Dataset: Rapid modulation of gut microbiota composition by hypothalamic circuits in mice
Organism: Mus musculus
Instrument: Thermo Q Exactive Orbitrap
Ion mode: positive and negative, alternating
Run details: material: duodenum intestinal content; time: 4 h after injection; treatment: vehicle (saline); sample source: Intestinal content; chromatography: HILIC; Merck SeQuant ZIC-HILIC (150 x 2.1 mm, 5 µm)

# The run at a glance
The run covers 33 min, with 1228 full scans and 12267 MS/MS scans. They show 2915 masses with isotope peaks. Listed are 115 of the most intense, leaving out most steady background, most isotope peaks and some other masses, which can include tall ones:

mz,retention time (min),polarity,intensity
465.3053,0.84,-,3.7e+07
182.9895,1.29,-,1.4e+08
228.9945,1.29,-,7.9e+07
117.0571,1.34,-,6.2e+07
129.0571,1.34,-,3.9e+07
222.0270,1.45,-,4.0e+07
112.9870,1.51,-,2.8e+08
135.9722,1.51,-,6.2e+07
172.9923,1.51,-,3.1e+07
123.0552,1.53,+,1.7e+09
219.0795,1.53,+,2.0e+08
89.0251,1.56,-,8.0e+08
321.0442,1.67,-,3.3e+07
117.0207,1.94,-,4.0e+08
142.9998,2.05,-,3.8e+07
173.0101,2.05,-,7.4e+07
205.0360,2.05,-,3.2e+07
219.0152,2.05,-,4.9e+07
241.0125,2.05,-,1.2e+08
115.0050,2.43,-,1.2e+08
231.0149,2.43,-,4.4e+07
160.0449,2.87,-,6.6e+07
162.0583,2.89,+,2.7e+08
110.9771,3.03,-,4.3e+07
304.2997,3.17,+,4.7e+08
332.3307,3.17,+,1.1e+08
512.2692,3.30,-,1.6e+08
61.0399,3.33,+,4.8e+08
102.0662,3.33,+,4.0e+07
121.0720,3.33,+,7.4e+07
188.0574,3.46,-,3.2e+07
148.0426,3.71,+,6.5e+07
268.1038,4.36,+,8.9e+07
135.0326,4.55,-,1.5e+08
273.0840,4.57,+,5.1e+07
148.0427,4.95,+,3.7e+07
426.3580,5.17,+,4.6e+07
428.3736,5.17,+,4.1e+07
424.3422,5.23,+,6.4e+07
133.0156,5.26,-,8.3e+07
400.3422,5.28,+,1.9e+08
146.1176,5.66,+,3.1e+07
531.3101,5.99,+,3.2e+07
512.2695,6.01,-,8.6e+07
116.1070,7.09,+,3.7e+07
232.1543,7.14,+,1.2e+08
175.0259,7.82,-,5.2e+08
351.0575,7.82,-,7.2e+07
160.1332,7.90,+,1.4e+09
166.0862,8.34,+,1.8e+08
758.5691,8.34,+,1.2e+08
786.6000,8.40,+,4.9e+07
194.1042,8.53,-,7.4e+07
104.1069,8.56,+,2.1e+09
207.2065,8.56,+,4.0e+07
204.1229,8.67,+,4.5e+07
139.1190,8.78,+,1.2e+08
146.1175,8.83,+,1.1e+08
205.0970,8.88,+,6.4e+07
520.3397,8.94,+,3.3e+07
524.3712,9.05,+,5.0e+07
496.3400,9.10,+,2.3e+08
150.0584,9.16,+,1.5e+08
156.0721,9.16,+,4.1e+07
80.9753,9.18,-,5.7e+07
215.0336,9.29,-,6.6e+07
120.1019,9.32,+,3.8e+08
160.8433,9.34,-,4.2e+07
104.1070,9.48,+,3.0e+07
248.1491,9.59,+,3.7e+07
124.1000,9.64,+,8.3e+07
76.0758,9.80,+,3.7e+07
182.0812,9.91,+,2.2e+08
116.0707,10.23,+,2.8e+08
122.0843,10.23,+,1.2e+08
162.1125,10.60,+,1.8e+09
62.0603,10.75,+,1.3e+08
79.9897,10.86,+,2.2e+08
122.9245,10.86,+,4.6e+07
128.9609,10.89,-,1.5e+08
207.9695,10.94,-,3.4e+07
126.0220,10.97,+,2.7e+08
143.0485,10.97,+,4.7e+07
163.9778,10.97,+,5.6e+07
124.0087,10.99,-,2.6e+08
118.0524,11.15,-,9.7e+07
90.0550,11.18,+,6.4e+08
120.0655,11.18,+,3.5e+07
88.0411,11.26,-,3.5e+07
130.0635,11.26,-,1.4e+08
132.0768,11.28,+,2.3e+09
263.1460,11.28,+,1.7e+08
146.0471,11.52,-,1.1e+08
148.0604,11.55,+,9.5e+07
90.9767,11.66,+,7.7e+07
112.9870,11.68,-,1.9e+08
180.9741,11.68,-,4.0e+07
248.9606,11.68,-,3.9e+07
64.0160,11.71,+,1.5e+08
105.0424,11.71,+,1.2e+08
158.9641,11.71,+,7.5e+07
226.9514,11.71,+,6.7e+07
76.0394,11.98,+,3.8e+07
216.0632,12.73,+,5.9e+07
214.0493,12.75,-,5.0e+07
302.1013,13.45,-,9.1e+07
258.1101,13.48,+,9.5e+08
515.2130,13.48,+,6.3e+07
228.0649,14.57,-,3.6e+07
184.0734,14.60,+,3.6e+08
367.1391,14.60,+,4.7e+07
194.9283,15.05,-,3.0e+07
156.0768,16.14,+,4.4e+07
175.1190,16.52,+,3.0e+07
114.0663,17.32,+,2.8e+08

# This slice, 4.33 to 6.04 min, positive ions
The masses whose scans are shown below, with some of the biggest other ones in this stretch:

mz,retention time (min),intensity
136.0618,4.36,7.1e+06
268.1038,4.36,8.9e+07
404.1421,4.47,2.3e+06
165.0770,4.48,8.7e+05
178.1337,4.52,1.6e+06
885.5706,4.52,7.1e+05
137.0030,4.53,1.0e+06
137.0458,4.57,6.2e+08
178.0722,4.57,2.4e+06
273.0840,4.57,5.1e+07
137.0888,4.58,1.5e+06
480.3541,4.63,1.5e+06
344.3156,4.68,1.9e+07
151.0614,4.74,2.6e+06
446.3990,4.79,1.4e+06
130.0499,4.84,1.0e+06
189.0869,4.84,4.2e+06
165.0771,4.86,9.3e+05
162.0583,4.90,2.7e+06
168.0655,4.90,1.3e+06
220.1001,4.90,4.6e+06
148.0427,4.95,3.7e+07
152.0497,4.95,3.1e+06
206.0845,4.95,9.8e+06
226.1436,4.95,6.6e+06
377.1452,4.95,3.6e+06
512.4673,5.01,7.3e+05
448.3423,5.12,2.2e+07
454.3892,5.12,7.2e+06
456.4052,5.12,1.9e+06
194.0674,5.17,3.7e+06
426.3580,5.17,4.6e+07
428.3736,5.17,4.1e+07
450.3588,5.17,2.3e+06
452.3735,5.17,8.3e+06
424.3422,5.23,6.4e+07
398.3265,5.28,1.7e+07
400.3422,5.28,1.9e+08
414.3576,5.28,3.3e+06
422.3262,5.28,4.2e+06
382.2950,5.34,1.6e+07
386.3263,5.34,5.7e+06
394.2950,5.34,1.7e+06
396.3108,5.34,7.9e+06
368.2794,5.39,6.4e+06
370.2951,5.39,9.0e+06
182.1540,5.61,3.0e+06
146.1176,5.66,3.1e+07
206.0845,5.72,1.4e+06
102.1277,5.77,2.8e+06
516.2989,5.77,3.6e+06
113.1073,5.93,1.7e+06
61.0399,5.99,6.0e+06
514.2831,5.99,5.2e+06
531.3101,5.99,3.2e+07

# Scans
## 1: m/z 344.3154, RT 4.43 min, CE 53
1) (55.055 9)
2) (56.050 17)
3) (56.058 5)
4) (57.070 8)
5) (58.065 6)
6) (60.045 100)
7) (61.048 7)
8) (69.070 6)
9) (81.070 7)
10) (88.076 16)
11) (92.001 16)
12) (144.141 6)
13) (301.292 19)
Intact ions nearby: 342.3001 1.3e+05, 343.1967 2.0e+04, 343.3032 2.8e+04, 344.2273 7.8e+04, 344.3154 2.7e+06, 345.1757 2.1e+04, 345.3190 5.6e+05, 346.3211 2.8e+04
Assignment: Likely formula C20H41NO3 ([M+H]+, ion C20H42NO3+). Estimated probability 0.95.
Peaks:
  55.055 C4H7+
  56.050 C3H6N+
  57.070 C4H9+
  58.065 C3H8N+
  60.045 C2H6NO+
  69.070 C5H9+
  81.070 C6H9+
  88.076 C4H10NO+

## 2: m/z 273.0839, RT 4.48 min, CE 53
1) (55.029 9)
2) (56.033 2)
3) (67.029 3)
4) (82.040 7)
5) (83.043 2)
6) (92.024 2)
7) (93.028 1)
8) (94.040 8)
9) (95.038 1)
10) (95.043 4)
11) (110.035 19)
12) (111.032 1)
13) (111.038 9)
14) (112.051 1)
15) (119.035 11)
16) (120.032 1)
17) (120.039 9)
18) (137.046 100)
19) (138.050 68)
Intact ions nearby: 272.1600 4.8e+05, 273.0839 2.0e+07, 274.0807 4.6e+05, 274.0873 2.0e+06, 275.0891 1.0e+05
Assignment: Ion formula probably C10H9N8O2+. Estimated probability 0.55.
Peaks:
  55.029 C2H3N2+
  82.040 C3H4N3+
  94.040 C4H4N3+
  110.035 C4H4N3O+
  119.035 C5H3N4+
  137.046 C5H5N4O+

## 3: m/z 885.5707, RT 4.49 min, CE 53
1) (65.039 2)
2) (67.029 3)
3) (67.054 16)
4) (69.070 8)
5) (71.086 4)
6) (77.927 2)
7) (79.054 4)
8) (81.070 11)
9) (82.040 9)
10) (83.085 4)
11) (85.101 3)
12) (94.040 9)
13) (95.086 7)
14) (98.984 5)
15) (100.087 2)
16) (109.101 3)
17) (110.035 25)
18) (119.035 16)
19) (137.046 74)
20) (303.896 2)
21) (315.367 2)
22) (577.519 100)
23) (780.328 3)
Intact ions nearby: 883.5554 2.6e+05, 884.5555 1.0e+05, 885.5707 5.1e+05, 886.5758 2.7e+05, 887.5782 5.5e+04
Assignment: By mass alone: 137.046 C5H5N4O+, 119.035 C5H3N4+, 110.035 C4H4N3O+, 95.086 C7H11+, 94.040 C4H4N3+, 82.040 C3H4N3+, 81.070 C6H9+, 69.070 C5H9+, 67.054 C5H7+.

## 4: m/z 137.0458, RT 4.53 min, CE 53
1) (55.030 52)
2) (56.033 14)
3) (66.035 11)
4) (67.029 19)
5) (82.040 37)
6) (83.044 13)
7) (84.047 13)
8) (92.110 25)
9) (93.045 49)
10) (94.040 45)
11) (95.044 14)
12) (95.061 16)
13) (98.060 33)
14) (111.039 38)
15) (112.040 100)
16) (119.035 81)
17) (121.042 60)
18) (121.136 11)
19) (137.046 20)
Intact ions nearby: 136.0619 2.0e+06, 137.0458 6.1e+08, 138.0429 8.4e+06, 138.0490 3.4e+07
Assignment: Likely formula C5H4N4O ([M+H]+, ion C5H5N4O+). Much of the strong signal is not assigned to this ion.

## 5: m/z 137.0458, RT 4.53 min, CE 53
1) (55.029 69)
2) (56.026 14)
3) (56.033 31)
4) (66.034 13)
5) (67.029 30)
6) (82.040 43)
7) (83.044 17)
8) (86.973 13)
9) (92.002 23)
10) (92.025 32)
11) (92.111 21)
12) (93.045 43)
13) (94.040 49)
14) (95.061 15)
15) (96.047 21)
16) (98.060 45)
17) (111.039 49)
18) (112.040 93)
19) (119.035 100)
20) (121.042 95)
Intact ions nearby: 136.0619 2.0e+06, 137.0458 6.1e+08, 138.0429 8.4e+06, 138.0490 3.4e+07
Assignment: Likely formula C5H4N4O ([M+H]+, ion C5H5N4O+). Much of the strong signal is not assigned to this ion.

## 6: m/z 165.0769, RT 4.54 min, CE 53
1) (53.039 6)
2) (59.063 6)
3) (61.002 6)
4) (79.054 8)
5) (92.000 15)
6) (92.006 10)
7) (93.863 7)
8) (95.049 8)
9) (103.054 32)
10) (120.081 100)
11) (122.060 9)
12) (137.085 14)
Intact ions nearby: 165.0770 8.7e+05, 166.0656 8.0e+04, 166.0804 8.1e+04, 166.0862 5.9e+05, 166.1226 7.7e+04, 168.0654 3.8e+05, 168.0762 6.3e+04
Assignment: Composition C7H9N4O+; not identified further. This scan alone may not settle the call. Much of the strong signal is not assigned to this ion.

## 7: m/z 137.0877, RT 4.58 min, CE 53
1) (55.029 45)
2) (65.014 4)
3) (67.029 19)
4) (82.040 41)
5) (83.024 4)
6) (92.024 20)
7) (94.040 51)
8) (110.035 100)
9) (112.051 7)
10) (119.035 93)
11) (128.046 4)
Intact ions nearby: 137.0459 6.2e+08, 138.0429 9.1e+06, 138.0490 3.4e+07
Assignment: Unknown. The spectrum may be mixed.

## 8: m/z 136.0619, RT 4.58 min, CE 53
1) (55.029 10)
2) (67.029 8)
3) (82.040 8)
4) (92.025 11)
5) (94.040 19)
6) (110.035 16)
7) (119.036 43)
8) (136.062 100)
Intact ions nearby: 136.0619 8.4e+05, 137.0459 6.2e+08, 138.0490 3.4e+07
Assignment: Precursor loses NH3 to 119.036. By mass alone: 119.036 C5H3N4+, 94.040 C4H4N3+, 92.025 C4H2N3+, 82.040 C3H4N3+, 67.029 C3H3N2+, 55.029 C2H3N2+.

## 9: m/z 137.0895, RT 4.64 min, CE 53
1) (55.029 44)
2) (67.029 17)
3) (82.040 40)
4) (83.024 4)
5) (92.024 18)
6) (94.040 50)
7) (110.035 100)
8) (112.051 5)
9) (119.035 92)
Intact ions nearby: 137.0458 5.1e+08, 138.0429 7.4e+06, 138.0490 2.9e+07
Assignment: Unknown. The spectrum may be mixed.

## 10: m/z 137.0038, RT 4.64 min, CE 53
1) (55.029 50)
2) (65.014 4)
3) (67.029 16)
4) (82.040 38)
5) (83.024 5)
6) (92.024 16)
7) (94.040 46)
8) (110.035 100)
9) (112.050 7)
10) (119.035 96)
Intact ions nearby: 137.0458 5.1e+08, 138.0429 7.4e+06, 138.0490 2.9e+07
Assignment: By mass alone: 92.024 C4H2N3+, 55.029 C2H3N2+. The spectrum may be mixed.

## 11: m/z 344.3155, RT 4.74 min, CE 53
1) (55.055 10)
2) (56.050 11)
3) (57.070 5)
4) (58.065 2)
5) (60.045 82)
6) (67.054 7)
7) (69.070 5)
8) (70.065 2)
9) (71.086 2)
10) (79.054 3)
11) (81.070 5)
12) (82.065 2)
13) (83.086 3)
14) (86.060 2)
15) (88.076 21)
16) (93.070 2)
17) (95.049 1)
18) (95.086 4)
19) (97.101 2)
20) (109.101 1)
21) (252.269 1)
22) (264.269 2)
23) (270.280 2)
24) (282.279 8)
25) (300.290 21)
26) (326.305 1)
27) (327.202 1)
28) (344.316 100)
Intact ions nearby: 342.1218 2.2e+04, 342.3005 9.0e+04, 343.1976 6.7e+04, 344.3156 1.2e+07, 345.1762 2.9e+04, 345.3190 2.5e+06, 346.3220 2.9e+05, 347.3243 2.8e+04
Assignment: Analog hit: Cer 20:0;O3 | [M+H]+ | delta -15.9949 | -O. Formula C20H41NO3, [M+H]+. The formula is firmer than the structure.
Peaks:
  55.055 C4H7+
  56.050 C3H6N+
  57.070 C4H9+
  58.065 C3H8N+
  60.045 C2H6NO+
  67.054 C5H7+
  69.070 C5H9+
  70.065 C4H8N+
  71.086 C5H11+
  79.054 C6H7+
  81.070 C6H9+
  82.065 C5H8N+
  83.086 C6H11+
  86.060 C4H8NO+
  93.070 C7H9+
  95.086 C7H11+
  97.101 C7H13+
  109.101 C8H13+
  252.269 C17H34N+ loss of C3H8O3
  264.269 C18H34N+
  270.280 C17H36NO+ loss of C3H6O2
  282.279 C18H36NO+ loss of C2H6O2
  300.290 C18H38NO2+ loss of C2H4O
  326.305 C20H40NO2+ loss of H2O
  344.316 C20H42NO3+ (precursor)

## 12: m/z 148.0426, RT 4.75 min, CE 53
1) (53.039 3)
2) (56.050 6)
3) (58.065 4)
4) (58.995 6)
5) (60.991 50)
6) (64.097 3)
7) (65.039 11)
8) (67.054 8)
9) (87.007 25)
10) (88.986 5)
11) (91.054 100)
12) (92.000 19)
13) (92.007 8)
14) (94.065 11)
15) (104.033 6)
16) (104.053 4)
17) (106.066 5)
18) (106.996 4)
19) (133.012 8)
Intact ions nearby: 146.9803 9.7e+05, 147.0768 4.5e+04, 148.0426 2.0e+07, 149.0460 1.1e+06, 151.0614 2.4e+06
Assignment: Composition C5H10NO2S+; not identified further. This scan alone may not settle the call. Much of the strong signal is not assigned to this ion.

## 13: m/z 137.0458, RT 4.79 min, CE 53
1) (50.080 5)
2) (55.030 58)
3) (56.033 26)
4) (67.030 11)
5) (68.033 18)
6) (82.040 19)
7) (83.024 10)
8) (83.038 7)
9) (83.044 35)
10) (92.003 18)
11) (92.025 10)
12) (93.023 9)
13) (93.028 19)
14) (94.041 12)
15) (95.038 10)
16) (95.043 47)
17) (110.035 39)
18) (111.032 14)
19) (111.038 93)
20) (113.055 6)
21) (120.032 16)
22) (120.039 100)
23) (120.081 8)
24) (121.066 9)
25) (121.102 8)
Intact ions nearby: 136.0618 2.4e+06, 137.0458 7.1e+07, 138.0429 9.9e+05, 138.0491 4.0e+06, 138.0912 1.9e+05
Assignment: Likely formula C5H4N4O ([M+H]+, ion C5H5N4O+). Much of the strong signal is not assigned to this ion.

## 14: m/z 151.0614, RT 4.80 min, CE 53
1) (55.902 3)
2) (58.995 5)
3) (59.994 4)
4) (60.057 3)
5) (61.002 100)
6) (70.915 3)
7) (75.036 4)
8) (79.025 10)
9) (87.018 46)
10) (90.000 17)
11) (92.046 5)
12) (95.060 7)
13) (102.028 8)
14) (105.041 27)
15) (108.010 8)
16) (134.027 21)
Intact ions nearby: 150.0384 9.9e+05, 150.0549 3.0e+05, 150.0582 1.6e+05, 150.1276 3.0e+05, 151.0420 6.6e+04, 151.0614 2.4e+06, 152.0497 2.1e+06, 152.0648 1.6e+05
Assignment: Composition C6H7N4O+; not identified further. This scan alone may not settle the call. Much of the strong signal is not assigned to this ion.

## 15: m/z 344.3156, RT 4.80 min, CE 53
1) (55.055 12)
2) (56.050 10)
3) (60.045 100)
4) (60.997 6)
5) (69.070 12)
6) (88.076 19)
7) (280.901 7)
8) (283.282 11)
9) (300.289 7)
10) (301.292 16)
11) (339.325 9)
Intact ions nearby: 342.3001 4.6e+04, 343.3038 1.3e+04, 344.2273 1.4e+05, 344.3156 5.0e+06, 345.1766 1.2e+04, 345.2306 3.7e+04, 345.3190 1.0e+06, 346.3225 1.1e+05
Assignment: Likely formula C20H41NO3 ([M+H]+, ion C20H42NO3+). Estimated probability 0.93.
Peaks:
  55.055 C4H7+
  56.050 C3H6N+
  60.045 C2H6NO+
  69.070 C5H9+
  88.076 C4H10NO+

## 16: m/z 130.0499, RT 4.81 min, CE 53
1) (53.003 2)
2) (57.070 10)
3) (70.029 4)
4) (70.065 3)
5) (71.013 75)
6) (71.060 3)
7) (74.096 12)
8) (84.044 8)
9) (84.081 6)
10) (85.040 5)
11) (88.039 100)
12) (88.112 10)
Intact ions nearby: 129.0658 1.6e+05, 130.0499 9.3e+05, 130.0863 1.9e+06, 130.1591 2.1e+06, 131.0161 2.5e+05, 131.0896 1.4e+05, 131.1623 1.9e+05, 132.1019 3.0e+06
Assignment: Likely formula C5H7NO3 ([M+H]+, ion C5H8NO3+). Estimated probability 0.88. The spectrum may be mixed.
Peaks:
  70.029 C3H4NO+ loss of C2H4O2
  71.013 C3H3O2+ loss of C2H5NO
  84.044 C4H6NO+ loss of CH2O2
  88.039 C3H6NO2+ loss of C2H2O

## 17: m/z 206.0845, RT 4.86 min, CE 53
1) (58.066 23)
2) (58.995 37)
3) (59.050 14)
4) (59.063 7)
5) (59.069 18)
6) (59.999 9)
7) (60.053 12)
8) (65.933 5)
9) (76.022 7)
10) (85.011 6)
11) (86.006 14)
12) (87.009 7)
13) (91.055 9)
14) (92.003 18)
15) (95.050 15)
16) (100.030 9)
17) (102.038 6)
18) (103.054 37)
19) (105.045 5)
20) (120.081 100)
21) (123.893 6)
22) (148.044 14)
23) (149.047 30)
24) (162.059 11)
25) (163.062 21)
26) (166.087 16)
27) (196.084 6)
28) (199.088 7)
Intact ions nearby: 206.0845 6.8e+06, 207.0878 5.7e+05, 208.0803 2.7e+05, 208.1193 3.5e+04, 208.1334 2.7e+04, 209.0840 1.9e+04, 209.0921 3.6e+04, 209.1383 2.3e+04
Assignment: Tentatively CC(=O)CC(C)NC(CS)C(=O)O (C8H15NO3S, [M+H]+). Estimated probability 0.54.
Possible structures for C8H15NO3S [M+H]+ (probability):
  54% CC(=O)CC(C)NC(CS)C(=O)O
  46% not listed
Peaks:
  58.066 C3H8N+
  58.995 C2H3S+
  59.050 C3H7O+
  76.022 C2H6NS+
  85.011 C4H5S+
  86.006 C3H4NS+
  91.055 C7H7+
  95.050 C6H7O+
  102.038 C4H8NS+
  103.054 C8H7+
  120.081 C8H10N+
  148.044 C5H10NO2S+ loss of C3H6O
  162.059 C6H12NO2S+ loss of C2H4O

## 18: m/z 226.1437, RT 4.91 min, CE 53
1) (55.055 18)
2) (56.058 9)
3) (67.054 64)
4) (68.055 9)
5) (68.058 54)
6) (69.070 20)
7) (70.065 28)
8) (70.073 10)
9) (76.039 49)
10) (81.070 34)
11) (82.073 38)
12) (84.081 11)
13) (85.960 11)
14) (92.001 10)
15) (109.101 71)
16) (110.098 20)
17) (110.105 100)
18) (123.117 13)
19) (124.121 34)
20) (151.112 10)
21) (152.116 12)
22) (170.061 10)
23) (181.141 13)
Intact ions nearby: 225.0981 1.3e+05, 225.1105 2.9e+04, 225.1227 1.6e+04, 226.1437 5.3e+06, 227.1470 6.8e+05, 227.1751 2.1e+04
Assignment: Ion formula probably C12H20NO3+. Estimated probability 0.66.
Peaks:
  55.055 C4H7+
  67.054 C5H7+
  69.070 C5H9+
  70.065 C4H8N+
  76.039 C2H6NO2+
  81.070 C6H9+
  84.081 C5H10N+
  109.101 C8H13+
  123.117 C9H15+
  151.112 C10H15O+ loss of C2H5NO2

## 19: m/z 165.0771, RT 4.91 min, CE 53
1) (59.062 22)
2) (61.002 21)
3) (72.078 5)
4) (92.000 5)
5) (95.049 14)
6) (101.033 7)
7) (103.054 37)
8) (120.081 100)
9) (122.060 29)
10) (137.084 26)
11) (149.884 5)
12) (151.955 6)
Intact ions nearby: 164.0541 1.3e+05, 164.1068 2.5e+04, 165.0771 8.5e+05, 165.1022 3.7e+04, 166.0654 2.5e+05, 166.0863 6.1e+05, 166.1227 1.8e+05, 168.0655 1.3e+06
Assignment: Composition C7H9N4O+; not identified further. This scan alone may not settle the call. Much of the strong signal is not assigned to this ion.

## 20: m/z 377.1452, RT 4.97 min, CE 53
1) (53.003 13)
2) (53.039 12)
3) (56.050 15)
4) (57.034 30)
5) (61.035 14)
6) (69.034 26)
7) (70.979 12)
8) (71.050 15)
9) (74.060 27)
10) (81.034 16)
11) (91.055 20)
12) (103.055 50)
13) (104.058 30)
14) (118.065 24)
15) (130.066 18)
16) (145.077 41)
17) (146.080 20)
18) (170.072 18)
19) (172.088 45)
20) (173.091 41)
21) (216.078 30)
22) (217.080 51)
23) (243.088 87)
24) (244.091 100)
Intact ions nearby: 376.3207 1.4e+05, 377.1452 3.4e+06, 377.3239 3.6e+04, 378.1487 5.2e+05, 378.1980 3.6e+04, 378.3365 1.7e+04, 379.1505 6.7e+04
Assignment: Composition C17H21N4O6+; not identified further. Estimated probability 1.00. Likely class: Pteridines and derivatives.
Peaks:
  53.003 C3HO+
  53.039 C4H5+
  56.050 C3H6N+
  57.034 C3H5O+
  69.034 C4H5O+
  71.050 C4H7O+
  74.060 C3H8NO+
  81.034 C5H5O+
  91.055 C7H7+
  103.055 C8H7+
  118.065 C8H8N+
  130.066 C9H8N+
  145.077 C9H9N2+
  170.072 C10H8N3+
  172.088 C10H10N3+
  216.078 C13H12O3+•
  243.088 C12H11N4O2+

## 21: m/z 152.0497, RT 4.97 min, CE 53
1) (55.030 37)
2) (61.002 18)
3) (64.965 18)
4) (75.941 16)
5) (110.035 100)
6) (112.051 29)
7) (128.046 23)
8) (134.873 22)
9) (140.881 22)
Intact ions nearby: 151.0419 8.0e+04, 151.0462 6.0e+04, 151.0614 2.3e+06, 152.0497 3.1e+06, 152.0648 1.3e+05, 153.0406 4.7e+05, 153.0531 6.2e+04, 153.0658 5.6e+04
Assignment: Unknown.

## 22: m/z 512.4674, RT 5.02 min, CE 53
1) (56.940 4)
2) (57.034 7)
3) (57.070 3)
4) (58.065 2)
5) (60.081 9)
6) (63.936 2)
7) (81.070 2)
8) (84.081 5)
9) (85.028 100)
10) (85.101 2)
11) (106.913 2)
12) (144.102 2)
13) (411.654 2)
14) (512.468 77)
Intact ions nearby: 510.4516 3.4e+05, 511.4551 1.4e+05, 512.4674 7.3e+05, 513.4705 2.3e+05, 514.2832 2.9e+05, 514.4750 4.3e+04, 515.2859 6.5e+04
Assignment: Composition C31H62NO4+; not identified further. Estimated probability 1.00. Likely class: Fatty Acyls.
Peaks:
  57.034 C3H5O+
  60.081 C3H10N+
  84.081 C5H10N+
  85.028 C4H5O2+
  512.468 C31H62NO4+ (precursor)

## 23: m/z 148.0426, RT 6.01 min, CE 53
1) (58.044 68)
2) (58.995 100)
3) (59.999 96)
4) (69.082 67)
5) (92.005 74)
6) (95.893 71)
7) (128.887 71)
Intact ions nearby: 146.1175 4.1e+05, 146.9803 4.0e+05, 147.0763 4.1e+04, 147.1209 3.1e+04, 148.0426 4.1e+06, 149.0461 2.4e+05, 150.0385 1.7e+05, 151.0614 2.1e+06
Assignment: Ion formula probably C5H10NO2S+. May be an in-source fragment. Much of the strong signal is not assigned to this ion.

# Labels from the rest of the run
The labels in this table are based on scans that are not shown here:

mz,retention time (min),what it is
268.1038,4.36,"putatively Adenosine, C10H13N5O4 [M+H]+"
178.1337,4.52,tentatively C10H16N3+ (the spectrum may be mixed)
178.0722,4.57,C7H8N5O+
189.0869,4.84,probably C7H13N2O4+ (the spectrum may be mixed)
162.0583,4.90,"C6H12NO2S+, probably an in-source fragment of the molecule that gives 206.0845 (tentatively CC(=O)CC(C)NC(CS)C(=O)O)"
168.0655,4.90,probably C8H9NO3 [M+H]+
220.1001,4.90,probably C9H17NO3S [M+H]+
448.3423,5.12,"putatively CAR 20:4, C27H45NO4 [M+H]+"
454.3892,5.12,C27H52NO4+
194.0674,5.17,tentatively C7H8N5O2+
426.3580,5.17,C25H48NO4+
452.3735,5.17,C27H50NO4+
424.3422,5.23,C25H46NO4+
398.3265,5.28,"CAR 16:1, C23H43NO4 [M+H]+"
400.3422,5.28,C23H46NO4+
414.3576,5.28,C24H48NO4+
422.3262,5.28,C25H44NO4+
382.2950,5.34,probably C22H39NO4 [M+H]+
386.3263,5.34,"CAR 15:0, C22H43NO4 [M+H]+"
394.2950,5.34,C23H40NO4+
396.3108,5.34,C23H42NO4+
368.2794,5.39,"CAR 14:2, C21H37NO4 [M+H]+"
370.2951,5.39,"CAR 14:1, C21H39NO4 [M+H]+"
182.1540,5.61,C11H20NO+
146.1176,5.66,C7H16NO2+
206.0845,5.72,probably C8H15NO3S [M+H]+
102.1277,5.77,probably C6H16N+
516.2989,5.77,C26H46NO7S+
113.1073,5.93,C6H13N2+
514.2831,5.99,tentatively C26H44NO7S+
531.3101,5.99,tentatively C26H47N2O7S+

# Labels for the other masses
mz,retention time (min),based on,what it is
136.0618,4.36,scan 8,unassigned
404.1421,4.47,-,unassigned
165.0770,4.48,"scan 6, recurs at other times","probably C7H9N4O+ (the spectrum may be mixed) (perhaps background, or a peak's tail)"
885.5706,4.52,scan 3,unassigned
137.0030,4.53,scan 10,unassigned
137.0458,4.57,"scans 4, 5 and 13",probably C5H4N4O [M+H]+ (the spectrum may be mixed)
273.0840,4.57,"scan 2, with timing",probably [2M+H]+ of the molecule that gives 137.0458 (C5H4N4O)
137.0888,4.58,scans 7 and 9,unassigned
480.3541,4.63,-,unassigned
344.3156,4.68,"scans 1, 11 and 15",probably C20H41NO3 [M+H]+
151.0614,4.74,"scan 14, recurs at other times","probably C6H7N4O+ (the spectrum may be mixed) (perhaps background, or a peak's tail)"
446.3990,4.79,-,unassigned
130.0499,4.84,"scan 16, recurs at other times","probably C5H7NO3 [M+H]+ (the spectrum may be mixed) (perhaps background, or a peak's tail)"
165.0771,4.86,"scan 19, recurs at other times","probably C7H9N4O+ (the spectrum may be mixed) (perhaps background, or a peak's tail)"
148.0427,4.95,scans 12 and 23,probably C5H10NO2S+ (the spectrum may be mixed)
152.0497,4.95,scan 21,unassigned
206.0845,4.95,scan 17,"tentatively CC(=O)CC(C)NC(CS)C(=O)O, C8H15NO3S [M+H]+"
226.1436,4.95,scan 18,tentatively C12H20NO3+
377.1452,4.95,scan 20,C17H21N4O6+
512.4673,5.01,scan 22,C31H62NO4+
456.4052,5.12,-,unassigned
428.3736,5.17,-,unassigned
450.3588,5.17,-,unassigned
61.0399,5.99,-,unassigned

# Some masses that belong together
- At 4.57 min, 2 masses probably come from one molecule, C5H4N4O: 137.0458 [M+H]+ and 273.0840 [2M+H]+.
- At 4.95 min, 2 masses probably come from one molecule, tentatively CC(=O)CC(C)NC(CS)C(=O)O (C8H15NO3S): 206.0845 [M+H]+ and 162.0583 fragment.